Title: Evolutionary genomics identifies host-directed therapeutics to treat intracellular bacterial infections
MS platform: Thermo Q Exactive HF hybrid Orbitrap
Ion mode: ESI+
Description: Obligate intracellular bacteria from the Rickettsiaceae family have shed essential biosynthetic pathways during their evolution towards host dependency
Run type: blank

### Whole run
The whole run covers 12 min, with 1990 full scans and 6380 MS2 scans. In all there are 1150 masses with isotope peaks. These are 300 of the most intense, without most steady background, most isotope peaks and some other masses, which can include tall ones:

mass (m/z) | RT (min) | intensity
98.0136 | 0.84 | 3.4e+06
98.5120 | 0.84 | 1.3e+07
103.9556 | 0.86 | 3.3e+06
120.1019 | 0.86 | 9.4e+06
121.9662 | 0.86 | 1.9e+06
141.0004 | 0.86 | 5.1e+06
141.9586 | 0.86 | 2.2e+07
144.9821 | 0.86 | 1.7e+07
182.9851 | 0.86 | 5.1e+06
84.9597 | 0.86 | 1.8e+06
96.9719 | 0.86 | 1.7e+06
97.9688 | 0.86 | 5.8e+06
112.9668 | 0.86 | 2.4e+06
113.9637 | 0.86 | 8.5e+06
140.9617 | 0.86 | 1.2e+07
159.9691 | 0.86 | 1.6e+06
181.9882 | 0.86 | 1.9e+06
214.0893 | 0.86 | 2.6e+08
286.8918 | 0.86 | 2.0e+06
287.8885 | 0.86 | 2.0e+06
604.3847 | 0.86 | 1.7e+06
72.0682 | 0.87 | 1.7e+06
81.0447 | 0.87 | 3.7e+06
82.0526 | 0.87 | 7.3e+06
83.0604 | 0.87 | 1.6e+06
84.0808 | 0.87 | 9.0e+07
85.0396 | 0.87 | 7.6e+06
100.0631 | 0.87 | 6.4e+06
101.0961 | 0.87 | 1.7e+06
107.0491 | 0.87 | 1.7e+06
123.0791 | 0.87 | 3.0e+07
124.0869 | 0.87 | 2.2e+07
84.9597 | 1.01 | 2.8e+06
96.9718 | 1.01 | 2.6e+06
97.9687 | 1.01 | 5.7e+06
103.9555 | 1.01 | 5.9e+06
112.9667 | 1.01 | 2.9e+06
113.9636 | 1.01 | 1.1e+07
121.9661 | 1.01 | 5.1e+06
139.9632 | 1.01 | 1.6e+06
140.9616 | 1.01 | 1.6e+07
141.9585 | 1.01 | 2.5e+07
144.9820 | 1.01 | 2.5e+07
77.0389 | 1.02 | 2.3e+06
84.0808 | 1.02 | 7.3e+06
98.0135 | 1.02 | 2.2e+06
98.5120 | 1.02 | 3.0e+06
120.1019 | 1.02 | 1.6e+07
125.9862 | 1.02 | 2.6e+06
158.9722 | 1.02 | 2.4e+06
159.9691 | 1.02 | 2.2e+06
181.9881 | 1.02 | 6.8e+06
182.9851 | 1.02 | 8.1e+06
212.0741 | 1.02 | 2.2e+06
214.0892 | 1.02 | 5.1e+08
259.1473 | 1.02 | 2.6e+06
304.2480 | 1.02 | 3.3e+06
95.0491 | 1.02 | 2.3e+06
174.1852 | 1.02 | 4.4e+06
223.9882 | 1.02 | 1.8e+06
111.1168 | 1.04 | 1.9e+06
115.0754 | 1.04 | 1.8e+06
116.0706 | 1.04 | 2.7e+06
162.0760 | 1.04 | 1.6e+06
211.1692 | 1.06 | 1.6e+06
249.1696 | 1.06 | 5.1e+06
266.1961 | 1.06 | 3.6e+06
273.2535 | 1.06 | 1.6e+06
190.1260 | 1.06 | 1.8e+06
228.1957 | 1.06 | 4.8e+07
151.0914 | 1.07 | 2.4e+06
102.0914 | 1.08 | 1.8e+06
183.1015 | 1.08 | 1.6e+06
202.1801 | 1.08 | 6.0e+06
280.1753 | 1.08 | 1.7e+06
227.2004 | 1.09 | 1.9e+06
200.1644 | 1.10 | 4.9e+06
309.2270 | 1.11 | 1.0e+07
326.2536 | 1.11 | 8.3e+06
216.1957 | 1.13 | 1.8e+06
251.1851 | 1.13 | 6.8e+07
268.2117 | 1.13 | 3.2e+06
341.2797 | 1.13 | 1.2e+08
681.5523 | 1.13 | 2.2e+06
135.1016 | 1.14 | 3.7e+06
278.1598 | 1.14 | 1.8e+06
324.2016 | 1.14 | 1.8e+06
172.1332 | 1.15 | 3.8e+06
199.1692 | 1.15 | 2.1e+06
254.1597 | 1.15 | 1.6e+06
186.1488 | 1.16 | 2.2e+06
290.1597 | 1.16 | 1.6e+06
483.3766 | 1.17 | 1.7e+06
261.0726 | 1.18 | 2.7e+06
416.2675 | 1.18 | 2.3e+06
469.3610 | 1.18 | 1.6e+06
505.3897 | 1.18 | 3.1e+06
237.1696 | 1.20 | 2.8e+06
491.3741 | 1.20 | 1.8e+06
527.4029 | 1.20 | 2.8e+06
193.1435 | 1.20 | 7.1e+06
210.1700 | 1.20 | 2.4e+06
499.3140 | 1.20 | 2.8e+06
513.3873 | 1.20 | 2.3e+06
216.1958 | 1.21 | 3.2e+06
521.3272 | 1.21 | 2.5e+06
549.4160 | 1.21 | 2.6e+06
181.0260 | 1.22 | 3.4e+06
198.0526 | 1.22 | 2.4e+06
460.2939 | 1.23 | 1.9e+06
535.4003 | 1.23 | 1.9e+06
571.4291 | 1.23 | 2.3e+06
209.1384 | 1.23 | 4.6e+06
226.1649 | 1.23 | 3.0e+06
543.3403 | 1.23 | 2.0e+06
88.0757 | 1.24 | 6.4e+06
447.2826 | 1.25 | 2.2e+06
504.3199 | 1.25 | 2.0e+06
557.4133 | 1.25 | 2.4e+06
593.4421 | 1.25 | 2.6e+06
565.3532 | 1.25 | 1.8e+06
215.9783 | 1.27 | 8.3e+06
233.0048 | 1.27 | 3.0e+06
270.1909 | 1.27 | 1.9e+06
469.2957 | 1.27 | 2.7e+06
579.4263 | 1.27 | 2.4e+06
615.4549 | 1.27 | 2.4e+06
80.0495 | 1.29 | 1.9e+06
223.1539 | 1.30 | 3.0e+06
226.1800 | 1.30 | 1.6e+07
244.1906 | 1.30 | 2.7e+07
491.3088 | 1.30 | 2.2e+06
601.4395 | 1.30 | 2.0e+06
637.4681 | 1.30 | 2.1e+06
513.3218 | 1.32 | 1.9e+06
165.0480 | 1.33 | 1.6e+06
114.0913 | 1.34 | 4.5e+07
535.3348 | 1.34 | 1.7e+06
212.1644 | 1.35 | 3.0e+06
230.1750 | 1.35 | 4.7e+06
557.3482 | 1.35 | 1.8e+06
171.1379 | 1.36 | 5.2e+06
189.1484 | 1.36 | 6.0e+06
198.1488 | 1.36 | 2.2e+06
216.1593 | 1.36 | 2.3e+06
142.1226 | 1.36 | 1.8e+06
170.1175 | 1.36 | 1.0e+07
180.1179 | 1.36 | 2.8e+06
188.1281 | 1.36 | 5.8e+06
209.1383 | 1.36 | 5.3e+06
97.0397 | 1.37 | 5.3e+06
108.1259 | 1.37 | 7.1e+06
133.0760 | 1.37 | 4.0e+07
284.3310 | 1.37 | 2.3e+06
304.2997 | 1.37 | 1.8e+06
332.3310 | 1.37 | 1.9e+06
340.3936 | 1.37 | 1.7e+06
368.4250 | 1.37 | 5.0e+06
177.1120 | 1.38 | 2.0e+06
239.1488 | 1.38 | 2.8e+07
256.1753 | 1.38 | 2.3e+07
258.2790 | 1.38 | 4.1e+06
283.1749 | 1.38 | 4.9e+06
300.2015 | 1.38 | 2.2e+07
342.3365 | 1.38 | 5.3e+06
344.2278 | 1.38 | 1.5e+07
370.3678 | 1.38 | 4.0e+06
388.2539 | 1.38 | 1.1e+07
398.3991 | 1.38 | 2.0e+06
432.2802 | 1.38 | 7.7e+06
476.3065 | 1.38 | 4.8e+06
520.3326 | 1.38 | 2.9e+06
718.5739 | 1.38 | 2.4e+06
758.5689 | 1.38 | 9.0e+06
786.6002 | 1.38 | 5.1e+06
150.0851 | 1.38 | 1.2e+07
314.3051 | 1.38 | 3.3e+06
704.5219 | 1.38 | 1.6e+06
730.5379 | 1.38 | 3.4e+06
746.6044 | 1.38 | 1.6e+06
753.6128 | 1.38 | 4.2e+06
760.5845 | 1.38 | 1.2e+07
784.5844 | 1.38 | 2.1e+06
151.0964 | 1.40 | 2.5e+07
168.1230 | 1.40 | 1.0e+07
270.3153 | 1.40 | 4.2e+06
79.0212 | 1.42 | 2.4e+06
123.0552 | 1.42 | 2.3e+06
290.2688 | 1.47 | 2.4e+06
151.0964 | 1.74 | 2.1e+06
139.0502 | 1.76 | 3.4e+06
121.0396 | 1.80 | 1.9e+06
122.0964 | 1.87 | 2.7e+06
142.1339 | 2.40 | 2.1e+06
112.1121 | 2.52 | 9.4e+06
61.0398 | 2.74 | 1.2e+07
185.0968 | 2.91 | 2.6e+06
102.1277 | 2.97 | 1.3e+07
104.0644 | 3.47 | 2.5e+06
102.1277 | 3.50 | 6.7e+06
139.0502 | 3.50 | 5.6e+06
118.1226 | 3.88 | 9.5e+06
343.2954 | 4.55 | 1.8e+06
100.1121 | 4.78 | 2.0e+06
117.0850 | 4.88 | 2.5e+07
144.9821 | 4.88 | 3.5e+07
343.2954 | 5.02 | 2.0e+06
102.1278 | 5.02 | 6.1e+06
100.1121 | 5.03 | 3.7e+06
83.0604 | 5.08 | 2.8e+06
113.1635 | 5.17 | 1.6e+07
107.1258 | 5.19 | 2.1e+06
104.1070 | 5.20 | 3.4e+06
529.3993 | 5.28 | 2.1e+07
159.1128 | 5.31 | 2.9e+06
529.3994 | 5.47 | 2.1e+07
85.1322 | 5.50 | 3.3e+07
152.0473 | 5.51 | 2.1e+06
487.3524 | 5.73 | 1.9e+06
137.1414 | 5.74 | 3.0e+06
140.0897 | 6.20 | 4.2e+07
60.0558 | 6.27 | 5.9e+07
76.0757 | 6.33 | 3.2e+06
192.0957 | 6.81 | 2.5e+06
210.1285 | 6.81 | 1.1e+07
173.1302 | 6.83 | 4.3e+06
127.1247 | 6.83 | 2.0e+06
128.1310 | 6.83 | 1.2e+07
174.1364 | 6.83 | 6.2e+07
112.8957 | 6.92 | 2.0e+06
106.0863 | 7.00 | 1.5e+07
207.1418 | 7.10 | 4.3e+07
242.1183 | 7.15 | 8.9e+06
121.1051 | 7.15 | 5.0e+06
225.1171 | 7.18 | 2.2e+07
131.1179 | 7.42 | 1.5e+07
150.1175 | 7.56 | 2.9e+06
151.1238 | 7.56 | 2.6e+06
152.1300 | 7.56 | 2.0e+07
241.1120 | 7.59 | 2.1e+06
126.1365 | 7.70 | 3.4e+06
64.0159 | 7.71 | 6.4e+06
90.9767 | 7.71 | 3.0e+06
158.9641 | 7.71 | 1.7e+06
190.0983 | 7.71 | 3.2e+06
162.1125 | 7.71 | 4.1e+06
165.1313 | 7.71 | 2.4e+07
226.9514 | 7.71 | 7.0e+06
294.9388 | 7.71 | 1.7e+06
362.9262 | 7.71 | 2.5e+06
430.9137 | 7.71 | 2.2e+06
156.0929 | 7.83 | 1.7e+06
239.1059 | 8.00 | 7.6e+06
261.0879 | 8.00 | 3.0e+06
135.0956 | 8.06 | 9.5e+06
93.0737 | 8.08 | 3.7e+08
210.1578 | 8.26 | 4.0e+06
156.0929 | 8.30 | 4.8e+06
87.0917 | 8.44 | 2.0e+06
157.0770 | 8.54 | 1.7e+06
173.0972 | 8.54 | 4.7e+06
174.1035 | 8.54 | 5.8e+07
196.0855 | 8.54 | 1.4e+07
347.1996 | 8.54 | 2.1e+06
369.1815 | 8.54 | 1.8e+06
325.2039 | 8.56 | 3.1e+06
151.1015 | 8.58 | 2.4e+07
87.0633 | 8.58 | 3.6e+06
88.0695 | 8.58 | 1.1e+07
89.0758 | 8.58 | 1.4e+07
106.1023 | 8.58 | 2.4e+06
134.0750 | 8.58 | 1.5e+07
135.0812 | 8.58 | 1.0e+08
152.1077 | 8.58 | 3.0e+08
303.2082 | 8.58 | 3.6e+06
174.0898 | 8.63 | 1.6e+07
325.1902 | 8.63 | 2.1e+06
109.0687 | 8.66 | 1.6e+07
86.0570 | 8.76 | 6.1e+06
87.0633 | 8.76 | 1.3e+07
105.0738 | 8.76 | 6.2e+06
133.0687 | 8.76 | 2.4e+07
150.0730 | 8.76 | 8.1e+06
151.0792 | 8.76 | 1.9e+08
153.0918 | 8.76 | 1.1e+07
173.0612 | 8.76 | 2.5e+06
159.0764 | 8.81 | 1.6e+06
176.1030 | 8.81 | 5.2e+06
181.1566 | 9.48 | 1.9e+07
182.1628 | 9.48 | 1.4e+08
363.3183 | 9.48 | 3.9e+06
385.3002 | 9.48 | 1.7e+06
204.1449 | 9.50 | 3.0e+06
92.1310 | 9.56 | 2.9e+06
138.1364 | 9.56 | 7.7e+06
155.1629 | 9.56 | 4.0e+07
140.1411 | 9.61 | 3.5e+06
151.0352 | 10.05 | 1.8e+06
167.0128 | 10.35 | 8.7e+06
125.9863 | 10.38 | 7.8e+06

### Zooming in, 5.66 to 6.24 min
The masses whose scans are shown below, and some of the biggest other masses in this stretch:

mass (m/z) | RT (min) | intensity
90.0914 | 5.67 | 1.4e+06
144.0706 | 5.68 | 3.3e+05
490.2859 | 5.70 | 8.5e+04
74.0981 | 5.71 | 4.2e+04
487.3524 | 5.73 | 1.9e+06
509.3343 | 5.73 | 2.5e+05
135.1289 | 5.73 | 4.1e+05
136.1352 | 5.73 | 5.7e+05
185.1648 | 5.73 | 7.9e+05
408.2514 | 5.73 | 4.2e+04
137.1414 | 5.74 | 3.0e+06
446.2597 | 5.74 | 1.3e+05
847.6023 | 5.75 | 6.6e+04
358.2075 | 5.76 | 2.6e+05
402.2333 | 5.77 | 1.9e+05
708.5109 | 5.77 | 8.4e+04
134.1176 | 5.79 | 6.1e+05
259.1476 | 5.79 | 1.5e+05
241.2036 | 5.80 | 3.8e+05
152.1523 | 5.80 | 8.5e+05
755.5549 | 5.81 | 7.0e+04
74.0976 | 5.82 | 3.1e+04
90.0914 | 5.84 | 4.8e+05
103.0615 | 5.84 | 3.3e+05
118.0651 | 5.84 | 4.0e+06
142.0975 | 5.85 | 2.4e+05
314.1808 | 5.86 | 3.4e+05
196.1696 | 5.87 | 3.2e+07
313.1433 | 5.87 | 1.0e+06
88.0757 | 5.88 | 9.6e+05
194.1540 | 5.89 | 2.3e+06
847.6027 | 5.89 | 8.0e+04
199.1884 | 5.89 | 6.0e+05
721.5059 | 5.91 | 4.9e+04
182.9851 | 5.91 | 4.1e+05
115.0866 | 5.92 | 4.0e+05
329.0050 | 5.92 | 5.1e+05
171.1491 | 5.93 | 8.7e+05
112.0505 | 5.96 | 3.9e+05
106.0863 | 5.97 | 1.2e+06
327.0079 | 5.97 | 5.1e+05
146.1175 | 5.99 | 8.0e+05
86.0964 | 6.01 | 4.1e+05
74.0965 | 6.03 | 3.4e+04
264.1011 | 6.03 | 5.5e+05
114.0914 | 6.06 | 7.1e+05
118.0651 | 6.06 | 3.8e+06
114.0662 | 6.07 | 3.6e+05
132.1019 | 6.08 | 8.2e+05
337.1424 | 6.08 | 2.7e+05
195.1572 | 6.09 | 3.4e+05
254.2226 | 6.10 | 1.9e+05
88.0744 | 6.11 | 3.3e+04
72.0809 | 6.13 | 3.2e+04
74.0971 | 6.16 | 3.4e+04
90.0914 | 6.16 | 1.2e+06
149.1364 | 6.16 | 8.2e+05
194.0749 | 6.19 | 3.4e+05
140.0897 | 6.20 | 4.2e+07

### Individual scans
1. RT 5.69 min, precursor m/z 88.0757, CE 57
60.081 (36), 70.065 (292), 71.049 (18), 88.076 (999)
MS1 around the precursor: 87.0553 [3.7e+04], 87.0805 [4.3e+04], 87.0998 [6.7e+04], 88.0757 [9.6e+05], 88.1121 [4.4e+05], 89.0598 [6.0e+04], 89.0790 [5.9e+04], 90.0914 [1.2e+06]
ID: C4H10NO+; most likely C4H9NO as [M+H]+. No structure assigned. Confidence 0.92.
Assigned peaks: 60.081 C3H10N+ | 70.065 C4H8N+ | 71.049 C4H7O+ | 88.076 C4H10NO+ (precursor)
Structure candidates for C4H9NO [M+H]+, most likely first: 3-aminobutan-2-one, CC(=O)C(C)N 7% | Isobutyramide, CC(C)C(N)=O 5% | not listed 88%

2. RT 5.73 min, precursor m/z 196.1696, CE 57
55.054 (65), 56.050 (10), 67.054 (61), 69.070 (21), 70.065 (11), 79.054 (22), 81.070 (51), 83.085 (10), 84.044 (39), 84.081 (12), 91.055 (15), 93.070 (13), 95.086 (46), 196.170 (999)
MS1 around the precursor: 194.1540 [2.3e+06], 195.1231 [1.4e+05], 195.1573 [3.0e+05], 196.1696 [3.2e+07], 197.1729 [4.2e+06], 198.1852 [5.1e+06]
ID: C12H22NO+; most likely C12H21NO as [M+H]+. No structure assigned. Confidence 0.75.
Assigned peaks: 55.054 C4H7+ | 56.050 C3H6N+ | 67.054 C5H7+ | 69.070 C5H9+ | 70.065 C4H8N+ | 79.054 C6H7+ | 81.070 C6H9+ | 83.085 C6H11+ | 84.044 C4H6NO+ | 84.081 C5H10N+ | 91.055 C7H7+ | 93.070 C7H9+ | 95.086 C7H11+ | 196.170 C12H22NO+ (precursor)
Structure candidates for C12H21NO [M+H]+, most likely first: 5-[(E)-oct-1-enyl]pyrrolidin-2-one, CCCCCCC=CC1CCC(=O)N1 16% | not listed 84%

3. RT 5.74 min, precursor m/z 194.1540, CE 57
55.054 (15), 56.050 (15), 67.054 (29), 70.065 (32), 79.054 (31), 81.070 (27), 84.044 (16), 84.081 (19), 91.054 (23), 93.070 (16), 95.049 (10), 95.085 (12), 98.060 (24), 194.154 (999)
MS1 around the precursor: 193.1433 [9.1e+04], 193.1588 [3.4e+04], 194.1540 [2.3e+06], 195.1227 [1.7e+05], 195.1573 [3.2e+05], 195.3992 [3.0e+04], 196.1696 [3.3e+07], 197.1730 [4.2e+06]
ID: C12H20NO+; most likely C12H19NO as [M+H]+. No structure assigned. Confidence 0.86.
Assigned peaks: 55.054 C4H7+ | 56.050 C3H6N+ | 67.054 C5H7+ | 70.065 C4H8N+ | 79.054 C6H7+ | 81.070 C6H9+ | 84.044 C4H6NO+ | 84.081 C5H10N+ | 91.054 C7H7+ | 93.070 C7H9+ | 95.049 C6H7O+ | 95.085 C7H11+ | 98.060 C5H8NO+ | 194.154 C12H20NO+ (precursor)
Structure candidates for C12H19NO [M+H]+, most likely first: 1-azatricyclo[7.3.1.05,13]tridecan-2-one, O=C1CCC2CCCC3CCCN1C32 15% | 4-methyl-9-azatricyclo[7.3.0.03,5]dodecan-8-one, CC1C2CCC(=O)N3CCCC3CC12 6% | C=CCC1CCCC(=O)N2CCCC12 5% | not listed 74%

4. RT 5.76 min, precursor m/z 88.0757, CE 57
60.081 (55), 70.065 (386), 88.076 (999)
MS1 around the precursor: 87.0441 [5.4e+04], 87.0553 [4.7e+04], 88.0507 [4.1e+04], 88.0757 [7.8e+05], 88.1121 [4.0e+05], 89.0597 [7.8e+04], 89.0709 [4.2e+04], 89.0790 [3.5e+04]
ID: C4H10NO+; most likely C4H9NO as [M+H]+. No structure assigned. Confidence 0.96.
Assigned peaks: 60.081 C3H10N+ | 70.065 C4H8N+ | 88.076 C4H10NO+ (precursor)
Structure candidates for C4H9NO [M+H]+, most likely first: 2-(1-Aziridinyl)ethanol, OCCN1CC1 10% | Isobutyramide, CC(C)C(N)=O 6% | Dimethylacetamide, CC(=O)N(C)C 3% | not listed 81%

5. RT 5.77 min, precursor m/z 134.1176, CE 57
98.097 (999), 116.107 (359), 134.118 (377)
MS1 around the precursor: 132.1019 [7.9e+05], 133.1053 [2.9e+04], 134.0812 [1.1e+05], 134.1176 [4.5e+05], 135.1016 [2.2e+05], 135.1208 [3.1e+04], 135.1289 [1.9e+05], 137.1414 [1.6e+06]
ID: C6H16NO2+; most likely C6H15NO2 as [M+H]+. No structure assigned. Confidence 0.92.
Assigned peaks: 98.097 C6H12N+ | 116.107 C6H14NO+ | 134.118 C6H16NO2+ (precursor)
Structure candidates for C6H15NO2 [M+H]+, most likely first: Diisopropanolamine, CC(O)CNCC(C)O 30% | not listed 70%

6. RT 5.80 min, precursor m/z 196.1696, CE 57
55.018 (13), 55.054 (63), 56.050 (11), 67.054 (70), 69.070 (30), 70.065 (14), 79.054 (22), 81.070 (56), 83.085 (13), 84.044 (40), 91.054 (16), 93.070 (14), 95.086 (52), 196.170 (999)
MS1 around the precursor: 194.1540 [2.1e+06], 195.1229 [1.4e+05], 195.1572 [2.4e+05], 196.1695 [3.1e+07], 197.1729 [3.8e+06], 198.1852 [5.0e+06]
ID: C12H22NO+; most likely C12H21NO as [M+H]+. No structure assigned. Confidence 0.74.
Assigned peaks: 55.018 C3H3O+ | 55.054 C4H7+ | 56.050 C3H6N+ | 67.054 C5H7+ | 69.070 C5H9+ | 70.065 C4H8N+ | 79.054 C6H7+ | 81.070 C6H9+ | 83.085 C6H11+ | 84.044 C4H6NO+ | 91.054 C7H7+ | 93.070 C7H9+ | 95.086 C7H11+ | 196.170 C12H22NO+ (precursor)
Structure candidates for C12H21NO [M+H]+, most likely first: 5-[(E)-oct-1-enyl]pyrrolidin-2-one, CCCCCCC=CC1CCC(=O)N1 16% | not listed 84%

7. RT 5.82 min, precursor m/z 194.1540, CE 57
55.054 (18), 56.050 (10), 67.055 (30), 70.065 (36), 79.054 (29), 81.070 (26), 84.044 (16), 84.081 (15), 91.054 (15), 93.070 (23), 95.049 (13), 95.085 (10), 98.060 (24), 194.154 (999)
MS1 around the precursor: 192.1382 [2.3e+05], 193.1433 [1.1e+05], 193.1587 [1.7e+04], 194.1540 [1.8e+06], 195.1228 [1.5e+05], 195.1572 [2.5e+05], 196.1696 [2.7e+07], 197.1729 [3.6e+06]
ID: C12H20NO+; most likely C12H19NO as [M+H]+. No structure assigned. Confidence 0.86.
Assigned peaks: 55.054 C4H7+ | 56.050 C3H6N+ | 67.055 C5H7+ | 70.065 C4H8N+ | 79.054 C6H7+ | 81.070 C6H9+ | 84.044 C4H6NO+ | 84.081 C5H10N+ | 91.054 C7H7+ | 93.070 C7H9+ | 95.049 C6H7O+ | 95.085 C7H11+ | 98.060 C5H8NO+ | 194.154 C12H20NO+ (precursor)
Structure candidates for C12H19NO [M+H]+, most likely first: 1-azatricyclo[7.3.1.05,13]tridecan-2-one, O=C1CCC2CCCC3CCCN1C32 15% | 4-methyl-9-azatricyclo[7.3.0.03,5]dodecan-8-one, CC1C2CCC(=O)N3CCCC3CC12 6% | C=CCC1CCCC(=O)N2CCCC12 5% | not listed 74%

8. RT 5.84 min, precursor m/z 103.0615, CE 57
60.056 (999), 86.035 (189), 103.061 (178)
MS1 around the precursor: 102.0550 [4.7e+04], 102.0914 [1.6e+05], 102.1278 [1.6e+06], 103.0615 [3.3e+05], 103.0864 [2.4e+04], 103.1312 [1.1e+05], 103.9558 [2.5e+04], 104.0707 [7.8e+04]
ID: C2H7N4O+; most likely C2H6N4O as [M+H]+. No structure assigned. Confidence 0.98.
Structure candidates for C2H6N4O [M+H]+, most likely first: Guanylurea, NC(=O)N=C(N)N 11% | not listed 89%

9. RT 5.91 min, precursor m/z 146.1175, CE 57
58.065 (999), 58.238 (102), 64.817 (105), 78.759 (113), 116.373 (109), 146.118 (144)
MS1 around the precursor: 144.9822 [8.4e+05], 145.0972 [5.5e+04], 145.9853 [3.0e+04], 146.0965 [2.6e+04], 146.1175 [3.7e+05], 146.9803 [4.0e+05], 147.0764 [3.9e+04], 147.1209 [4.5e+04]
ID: Ion formula C7H16NO2+; adduct and structure open. A better scan would help confirm this. Confidence 0.96.
Assigned peaks: 58.065 C3H8N+ | 146.118 C7H16NO2+ (precursor)

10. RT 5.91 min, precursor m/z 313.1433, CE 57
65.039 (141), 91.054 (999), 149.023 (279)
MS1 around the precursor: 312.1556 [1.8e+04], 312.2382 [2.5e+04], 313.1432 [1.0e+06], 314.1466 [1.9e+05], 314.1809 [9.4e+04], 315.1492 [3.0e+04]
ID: Likely Benzyl butyl phthalate, CCCCOC(=O)c1ccccc1C(=O)OCc1ccccc1 or a close isomer (C19H20O4, [M+H]+). Confidence 0.85. Class: Benzene and substituted derivatives.
Assigned peaks: 65.039 C5H5+ | 91.054 C7H7+ | 149.023 C8H5O3+

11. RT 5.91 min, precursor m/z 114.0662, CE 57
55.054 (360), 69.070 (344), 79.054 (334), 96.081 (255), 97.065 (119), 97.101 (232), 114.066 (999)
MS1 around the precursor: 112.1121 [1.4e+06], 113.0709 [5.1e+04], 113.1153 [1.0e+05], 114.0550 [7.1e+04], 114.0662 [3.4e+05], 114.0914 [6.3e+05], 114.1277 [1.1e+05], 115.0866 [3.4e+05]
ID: Ion formula probably C4H8N3O+. The spectrum may be mixed.

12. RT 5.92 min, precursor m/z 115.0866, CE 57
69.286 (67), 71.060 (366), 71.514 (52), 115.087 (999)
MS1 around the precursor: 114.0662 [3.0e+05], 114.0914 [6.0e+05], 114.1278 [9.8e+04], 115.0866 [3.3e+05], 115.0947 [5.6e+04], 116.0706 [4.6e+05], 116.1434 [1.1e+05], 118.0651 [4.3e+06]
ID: Ion formula C5H11N2O+; adduct and structure open. Another ion of the same compound would help confirm this. Confidence 0.92.
Assigned peaks: 71.060 C3H7N2+ | 115.087 C5H11N2O+ (precursor)

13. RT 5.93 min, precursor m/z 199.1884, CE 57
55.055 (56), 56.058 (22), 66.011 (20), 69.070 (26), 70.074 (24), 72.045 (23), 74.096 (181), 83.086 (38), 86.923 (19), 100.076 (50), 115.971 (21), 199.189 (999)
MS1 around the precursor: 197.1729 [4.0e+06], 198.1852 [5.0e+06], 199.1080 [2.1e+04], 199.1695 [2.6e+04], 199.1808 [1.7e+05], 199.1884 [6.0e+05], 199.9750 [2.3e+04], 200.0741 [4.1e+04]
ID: [M+H]+ of C12H23NO; best candidate, uncertain: Azacyclotridecan-2-one, O=C1CCCCCCCCCCCN1. What was isolated is the M+1 isotope of that ion. Confidence 0.57.

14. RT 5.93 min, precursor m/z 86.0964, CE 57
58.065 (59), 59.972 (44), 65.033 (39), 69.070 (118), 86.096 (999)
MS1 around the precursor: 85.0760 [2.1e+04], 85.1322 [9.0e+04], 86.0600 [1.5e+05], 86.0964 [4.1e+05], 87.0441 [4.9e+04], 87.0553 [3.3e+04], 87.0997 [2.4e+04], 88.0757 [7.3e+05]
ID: C5H12N+; most likely C5H11N as [M+H]+. No structure assigned. Confidence 0.82.
Assigned peaks: 58.065 C3H8N+ | 69.070 C5H9+ | 86.096 C5H12N+ (precursor)
Structure candidates for C5H11N [M+H]+, most likely first: Piperidine, C1CCNCC1 16% | 3-methylbut-3-en-2-amine, C=C(C)C(C)N 7% | 3-methylbutan-1-imine, CC(C)CC=N 6% | not listed 71%

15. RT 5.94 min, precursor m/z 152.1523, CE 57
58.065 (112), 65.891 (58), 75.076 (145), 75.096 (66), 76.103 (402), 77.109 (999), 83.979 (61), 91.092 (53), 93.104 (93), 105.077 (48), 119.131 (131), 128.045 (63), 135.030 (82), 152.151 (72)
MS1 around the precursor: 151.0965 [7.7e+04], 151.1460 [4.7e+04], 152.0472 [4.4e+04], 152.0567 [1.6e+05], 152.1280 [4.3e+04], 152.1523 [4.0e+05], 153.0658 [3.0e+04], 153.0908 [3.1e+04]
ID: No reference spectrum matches. Formula: undetermined.

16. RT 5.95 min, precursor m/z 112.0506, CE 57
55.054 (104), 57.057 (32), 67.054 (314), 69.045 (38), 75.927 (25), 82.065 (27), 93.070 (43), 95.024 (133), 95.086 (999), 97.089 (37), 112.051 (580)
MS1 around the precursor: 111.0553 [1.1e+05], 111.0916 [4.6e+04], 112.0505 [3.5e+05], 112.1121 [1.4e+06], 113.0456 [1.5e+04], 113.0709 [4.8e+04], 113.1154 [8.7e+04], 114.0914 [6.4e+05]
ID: Ion formula C4H6N3O+; adduct and structure open. The spectrum may be mixed.

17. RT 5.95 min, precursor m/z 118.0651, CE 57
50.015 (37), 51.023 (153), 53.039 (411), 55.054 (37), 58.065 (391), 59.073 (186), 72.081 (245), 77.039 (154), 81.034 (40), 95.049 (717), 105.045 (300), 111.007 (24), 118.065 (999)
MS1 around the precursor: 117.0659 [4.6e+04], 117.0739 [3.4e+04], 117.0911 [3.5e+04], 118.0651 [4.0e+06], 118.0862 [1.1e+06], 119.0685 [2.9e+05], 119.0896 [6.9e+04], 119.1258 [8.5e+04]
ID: Ion formula C8H8N+; adduct and structure open.

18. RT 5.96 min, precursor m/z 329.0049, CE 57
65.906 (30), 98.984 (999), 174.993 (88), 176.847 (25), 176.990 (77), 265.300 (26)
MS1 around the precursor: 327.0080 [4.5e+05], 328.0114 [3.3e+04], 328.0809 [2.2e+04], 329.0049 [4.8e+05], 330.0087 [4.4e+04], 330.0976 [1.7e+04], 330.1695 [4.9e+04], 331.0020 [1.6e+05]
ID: [M+H]+ of C9H18Cl3O4P; a weak lead is Tris(2-chloropropyl) phosphate, CC(Cl)COP(=O)(OCC(C)Cl)OCC(C)Cl or something close to it. Confidence 0.62. Class: Organic phosphoric acids and derivatives. What was isolated is the M+2 isotope of that ion.

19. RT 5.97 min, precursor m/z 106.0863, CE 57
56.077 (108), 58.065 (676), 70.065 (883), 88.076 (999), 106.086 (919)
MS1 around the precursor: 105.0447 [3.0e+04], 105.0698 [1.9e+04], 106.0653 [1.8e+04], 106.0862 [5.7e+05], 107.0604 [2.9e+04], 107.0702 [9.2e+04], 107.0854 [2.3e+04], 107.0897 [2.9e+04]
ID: Likely Diethanolamine, OCCNCCO or a close isomer (C4H11NO2, [M+H]+). Confidence 0.84. Class: Organonitrogen compounds.
Assigned peaks: 58.065 C3H8N+ | 70.065 C4H8N+ | 88.076 C4H10NO+ | 106.086 C4H12NO2+ (precursor)
Structure candidates for C4H11NO2 [M+H]+, most likely first: Diethanolamine, OCCNCCO 44% | not listed 56%

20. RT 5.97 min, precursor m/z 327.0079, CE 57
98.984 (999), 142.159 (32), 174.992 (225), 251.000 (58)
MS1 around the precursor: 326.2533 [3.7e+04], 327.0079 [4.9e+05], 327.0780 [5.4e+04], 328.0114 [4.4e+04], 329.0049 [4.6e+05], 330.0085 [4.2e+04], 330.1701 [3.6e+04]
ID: Ion formula probably C9H19Cl3O4P+. Confidence 0.80.
Structure candidates for C9H18Cl3O4P [M+H]+, most likely first: Tris(2-chloropropyl) phosphate, CC(Cl)COP(=O)(OCC(C)Cl)OCC(C)Cl 39% | Tris(1-chloro-2-propyl)phosphate, CC(CCl)OP(=O)(OC(C)CCl)OC(C)CCl 17% | bis(1-chloropropan-2-yl) 2-chloropropyl phosphate, CC(Cl)COP(=O)(OC(C)CCl)OC(C)CCl 6% | 1-chloropropan-2-yl bis(2-chloropropyl) phosphate, CC(Cl)COP(=O)(OCC(C)Cl)OC(C)CCl 4% | Tris(3-chloropropyl) phosphate, O=P(OCCCCl)(OCCCCl)OCCCCl 4% | not listed 30%

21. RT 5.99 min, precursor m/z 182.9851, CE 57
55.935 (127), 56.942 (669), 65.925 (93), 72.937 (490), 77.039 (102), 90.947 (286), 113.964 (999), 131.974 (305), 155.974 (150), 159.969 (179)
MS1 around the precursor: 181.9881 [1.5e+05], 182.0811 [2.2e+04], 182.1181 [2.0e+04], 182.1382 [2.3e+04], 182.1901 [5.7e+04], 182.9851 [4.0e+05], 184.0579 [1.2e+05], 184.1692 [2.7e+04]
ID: Likely inorganic or metal-containing ion. Confidence 0.80.

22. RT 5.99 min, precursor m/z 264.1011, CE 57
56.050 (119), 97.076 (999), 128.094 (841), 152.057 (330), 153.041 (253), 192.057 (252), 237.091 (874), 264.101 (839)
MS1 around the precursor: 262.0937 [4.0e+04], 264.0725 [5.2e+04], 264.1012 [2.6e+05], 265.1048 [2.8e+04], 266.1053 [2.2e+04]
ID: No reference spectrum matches. Ranked ion formulas (unconfirmed): C9H18N3O4S+, score 0.83. The first would be C9H17N3O4S as [M+H]+. If C9H18N3O4S+: fragment formulas: 237.091 C8H17N2O4S+, 97.076 C5H9N2+, 56.050 C3H6N+. Mass differences fit HCN to 237.091.

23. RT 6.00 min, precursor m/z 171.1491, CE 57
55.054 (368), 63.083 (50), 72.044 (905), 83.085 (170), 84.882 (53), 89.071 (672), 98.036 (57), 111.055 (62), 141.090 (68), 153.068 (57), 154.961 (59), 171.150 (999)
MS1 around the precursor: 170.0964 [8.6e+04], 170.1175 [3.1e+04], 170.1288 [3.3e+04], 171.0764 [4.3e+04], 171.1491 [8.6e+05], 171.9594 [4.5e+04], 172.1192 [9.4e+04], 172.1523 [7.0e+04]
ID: C9H19N2O+; most likely C9H18N2O as [M+H]+. No structure assigned. Confidence 0.88.
Assigned peaks: 55.054 C4H7+ | 72.044 C3H6NO+ | 83.085 C6H11+ | 89.071 C3H9N2O+ | 171.150 C9H19N2O+ (precursor)
Structure candidates for C9H18N2O [M+H]+, most likely first: 3-Cyclohexyl-1,1-dimethylurea, CN(C)C(=O)NC1CCCCC1 27% | not listed 73%

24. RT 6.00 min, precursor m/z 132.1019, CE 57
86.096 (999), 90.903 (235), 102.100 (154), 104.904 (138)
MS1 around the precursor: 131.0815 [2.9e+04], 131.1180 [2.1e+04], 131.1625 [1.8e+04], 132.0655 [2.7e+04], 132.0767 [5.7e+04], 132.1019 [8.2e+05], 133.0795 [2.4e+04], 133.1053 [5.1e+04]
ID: C6H14NO2+; most likely C6H13NO2 as [M+H]+. No structure assigned. Confidence 0.78. Class: Carboxylic acids and derivatives.
Assigned peaks: 86.096 C5H12N+

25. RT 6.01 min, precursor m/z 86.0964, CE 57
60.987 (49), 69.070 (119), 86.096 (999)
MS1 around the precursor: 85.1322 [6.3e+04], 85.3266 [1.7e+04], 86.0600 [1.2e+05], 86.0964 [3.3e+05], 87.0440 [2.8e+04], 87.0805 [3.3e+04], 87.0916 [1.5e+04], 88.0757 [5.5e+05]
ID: Ion formula C5H12N+; adduct and structure open. A better scan would help confirm this. Confidence 0.98.
Assigned peaks: 69.070 C5H9+ | 86.096 C5H12N+ (precursor)

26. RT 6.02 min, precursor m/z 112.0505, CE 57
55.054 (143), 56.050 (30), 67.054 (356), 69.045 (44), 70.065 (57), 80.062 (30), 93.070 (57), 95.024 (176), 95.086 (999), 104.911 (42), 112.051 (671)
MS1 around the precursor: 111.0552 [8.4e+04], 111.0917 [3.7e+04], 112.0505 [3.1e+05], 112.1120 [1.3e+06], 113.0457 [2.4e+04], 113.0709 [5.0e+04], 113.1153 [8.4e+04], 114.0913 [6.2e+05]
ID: Ion formula C4H6N3O+; adduct and structure open. The spectrum may be mixed.

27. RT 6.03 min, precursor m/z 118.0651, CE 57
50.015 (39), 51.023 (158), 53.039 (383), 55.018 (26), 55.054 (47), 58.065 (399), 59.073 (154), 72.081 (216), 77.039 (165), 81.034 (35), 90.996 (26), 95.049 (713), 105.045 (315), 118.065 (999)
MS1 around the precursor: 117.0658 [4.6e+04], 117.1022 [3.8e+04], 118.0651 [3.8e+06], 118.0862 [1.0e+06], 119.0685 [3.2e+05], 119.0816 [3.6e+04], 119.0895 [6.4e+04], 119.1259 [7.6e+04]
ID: Ion formula C8H8N+; adduct and structure open.

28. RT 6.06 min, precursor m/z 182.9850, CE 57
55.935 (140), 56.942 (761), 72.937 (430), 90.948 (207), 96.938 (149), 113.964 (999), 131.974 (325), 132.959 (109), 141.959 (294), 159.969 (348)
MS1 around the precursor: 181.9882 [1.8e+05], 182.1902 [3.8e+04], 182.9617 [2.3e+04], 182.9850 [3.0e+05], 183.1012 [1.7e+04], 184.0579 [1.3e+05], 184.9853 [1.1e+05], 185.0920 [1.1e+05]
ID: Likely inorganic or metal-containing ion. Confidence 0.80.

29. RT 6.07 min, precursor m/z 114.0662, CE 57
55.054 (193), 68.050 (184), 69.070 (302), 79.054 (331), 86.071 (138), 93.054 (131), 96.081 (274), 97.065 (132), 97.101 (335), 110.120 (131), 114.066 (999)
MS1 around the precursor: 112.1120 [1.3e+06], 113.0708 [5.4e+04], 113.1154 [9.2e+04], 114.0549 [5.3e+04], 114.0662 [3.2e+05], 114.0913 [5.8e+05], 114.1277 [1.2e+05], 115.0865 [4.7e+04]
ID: Ion formula probably C4H8N3O+. The spectrum may be mixed.

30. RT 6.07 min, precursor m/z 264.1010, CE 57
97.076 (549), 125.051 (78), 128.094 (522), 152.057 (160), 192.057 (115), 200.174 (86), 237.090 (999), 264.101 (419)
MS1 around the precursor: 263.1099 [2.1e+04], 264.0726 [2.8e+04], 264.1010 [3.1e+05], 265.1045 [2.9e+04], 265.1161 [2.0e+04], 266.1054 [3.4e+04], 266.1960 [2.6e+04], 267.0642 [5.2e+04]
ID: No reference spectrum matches. Ranked ion formulas (unconfirmed): C9H18N3O4S+, score 0.80. The first would be C9H17N3O4S as [M+H]+. If C9H18N3O4S+: peaks explained: 237.090 C8H17N2O4S+, 97.076 C5H9N2+. Mass differences fit HCN to 237.090.

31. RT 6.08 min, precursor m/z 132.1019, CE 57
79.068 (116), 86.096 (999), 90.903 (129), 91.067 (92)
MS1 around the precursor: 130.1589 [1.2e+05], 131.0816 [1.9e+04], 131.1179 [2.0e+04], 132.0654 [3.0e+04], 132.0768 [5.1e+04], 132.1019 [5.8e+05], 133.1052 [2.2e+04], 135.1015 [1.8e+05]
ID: C6H14NO2+; most likely C6H13NO2 as [M+H]+. No structure assigned. Confidence 0.83. Class: Carboxylic acids and derivatives.
Assigned peaks: 86.096 C5H12N+

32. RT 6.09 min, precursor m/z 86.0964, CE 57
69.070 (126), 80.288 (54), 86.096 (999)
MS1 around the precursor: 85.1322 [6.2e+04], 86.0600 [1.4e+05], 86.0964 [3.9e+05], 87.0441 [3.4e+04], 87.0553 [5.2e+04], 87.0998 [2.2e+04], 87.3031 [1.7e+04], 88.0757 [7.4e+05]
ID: Ion formula C5H12N+; adduct and structure open. A better scan would help confirm this. Confidence 0.98.
Assigned peaks: 69.070 C5H9+ | 86.096 C5H12N+ (precursor)

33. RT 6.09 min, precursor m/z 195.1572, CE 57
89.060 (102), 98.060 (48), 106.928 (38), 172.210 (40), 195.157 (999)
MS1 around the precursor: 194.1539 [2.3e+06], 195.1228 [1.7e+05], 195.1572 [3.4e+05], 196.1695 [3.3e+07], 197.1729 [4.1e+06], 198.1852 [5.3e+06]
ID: Ion formula C12H20NO+; adduct and structure open. What was isolated is the M+1 isotope of that ion.

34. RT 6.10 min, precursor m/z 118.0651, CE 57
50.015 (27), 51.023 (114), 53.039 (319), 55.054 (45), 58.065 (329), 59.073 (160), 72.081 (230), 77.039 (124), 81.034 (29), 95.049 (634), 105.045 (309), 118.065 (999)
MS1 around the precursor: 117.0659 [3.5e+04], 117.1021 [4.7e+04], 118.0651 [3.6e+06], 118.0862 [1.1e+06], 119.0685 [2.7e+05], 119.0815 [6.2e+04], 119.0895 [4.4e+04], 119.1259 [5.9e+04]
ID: Ion formula C8H8N+; adduct and structure open.

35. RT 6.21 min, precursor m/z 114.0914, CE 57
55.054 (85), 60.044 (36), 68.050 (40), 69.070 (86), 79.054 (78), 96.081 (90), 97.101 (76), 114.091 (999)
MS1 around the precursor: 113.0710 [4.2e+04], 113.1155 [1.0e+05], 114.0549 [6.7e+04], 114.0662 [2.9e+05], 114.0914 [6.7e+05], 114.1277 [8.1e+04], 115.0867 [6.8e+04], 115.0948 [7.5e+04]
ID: Ion formula C6H12NO+; adduct and structure open. Confidence 0.99.
Assigned peaks: 55.054 C4H7+ | 60.044 C2H6NO+ | 68.050 C4H6N+ | 69.070 C5H9+ | 79.054 C6H7+ | 96.081 C6H10N+ | 114.091 C6H12NO+ (precursor)

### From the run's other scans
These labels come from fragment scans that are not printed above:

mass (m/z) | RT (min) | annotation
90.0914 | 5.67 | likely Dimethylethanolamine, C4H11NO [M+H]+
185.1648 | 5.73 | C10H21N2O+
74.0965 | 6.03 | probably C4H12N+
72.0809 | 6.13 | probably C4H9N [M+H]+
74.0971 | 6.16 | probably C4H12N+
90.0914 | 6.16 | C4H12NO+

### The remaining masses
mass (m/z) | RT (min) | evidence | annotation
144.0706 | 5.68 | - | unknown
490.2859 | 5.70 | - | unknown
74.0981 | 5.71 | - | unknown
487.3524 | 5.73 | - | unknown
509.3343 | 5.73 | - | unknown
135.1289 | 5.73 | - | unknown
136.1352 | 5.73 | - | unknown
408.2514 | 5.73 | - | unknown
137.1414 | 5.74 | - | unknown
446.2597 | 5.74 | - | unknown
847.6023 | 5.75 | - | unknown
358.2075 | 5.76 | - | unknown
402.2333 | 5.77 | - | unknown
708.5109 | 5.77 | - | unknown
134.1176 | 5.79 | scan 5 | probably C6H15NO2 [M+H]+
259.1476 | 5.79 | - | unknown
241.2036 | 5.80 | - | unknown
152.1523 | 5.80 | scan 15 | unknown
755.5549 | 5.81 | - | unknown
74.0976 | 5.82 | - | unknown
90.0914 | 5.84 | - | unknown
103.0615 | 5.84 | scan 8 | probably C2H6N4O [M+H]+
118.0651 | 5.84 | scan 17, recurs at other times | probably C8H8N+ (perhaps background, or a peak's tail)
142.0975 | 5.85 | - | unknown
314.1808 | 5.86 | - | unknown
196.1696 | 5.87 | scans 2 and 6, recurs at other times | probably C12H21NO [M+H]+ (perhaps background, or a peak's tail)
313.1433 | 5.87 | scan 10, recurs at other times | likely Benzyl butyl phthalate or an isomer, C19H20O4 [M+H]+, usually a lab contaminant (perhaps background, or a peak's tail)
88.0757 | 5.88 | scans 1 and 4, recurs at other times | probably C4H9NO [M+H]+ (perhaps background, or a peak's tail)
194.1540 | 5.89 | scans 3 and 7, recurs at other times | probably C12H19NO [M+H]+ (perhaps background, or a peak's tail)
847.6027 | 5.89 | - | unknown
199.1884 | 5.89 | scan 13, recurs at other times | perhaps an isotope peak of C12H24NO+ (perhaps background, or a peak's tail)
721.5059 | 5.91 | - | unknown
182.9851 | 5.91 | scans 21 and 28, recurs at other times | probably an inorganic or metal-containing ion (perhaps background, or a peak's tail)
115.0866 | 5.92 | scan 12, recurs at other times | probably C5H11N2O+ (perhaps background, or a peak's tail)
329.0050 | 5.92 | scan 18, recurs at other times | perhaps an isotope peak of C9H19Cl3O4P+ (perhaps background, or a peak's tail)
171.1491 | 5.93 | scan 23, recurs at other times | probably C9H18N2O [M+H]+ (perhaps background, or a peak's tail)
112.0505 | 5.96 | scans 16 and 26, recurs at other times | probably C4H6N3O+ (the spectrum may be mixed) (perhaps background, or a peak's tail)
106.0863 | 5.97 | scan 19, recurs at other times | likely Diethanolamine or an isomer, C4H11NO2 [M+H]+, usually a lab contaminant (perhaps background, or a peak's tail)
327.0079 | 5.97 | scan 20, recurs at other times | tentatively C9H19Cl3O4P+ (perhaps background, or a peak's tail)
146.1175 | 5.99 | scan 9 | probably C7H16NO2+
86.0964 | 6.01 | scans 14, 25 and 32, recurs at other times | probably C5H11N [M+H]+ (perhaps background, or a peak's tail)
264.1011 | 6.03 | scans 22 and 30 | unknown
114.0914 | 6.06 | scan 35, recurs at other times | C6H12NO+ (perhaps background, or a peak's tail)
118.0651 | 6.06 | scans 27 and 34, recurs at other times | probably C8H8N+ (perhaps background, or a peak's tail)
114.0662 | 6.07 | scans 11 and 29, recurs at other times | tentatively C4H8N3O+ (the spectrum may be mixed) (perhaps background, or a peak's tail)
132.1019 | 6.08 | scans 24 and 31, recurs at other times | probably C6H13NO2 [M+H]+ (perhaps background, or a peak's tail)
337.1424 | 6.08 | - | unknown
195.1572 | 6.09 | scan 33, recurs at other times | perhaps an isotope peak of C12H20NO+ (perhaps background, or a peak's tail)
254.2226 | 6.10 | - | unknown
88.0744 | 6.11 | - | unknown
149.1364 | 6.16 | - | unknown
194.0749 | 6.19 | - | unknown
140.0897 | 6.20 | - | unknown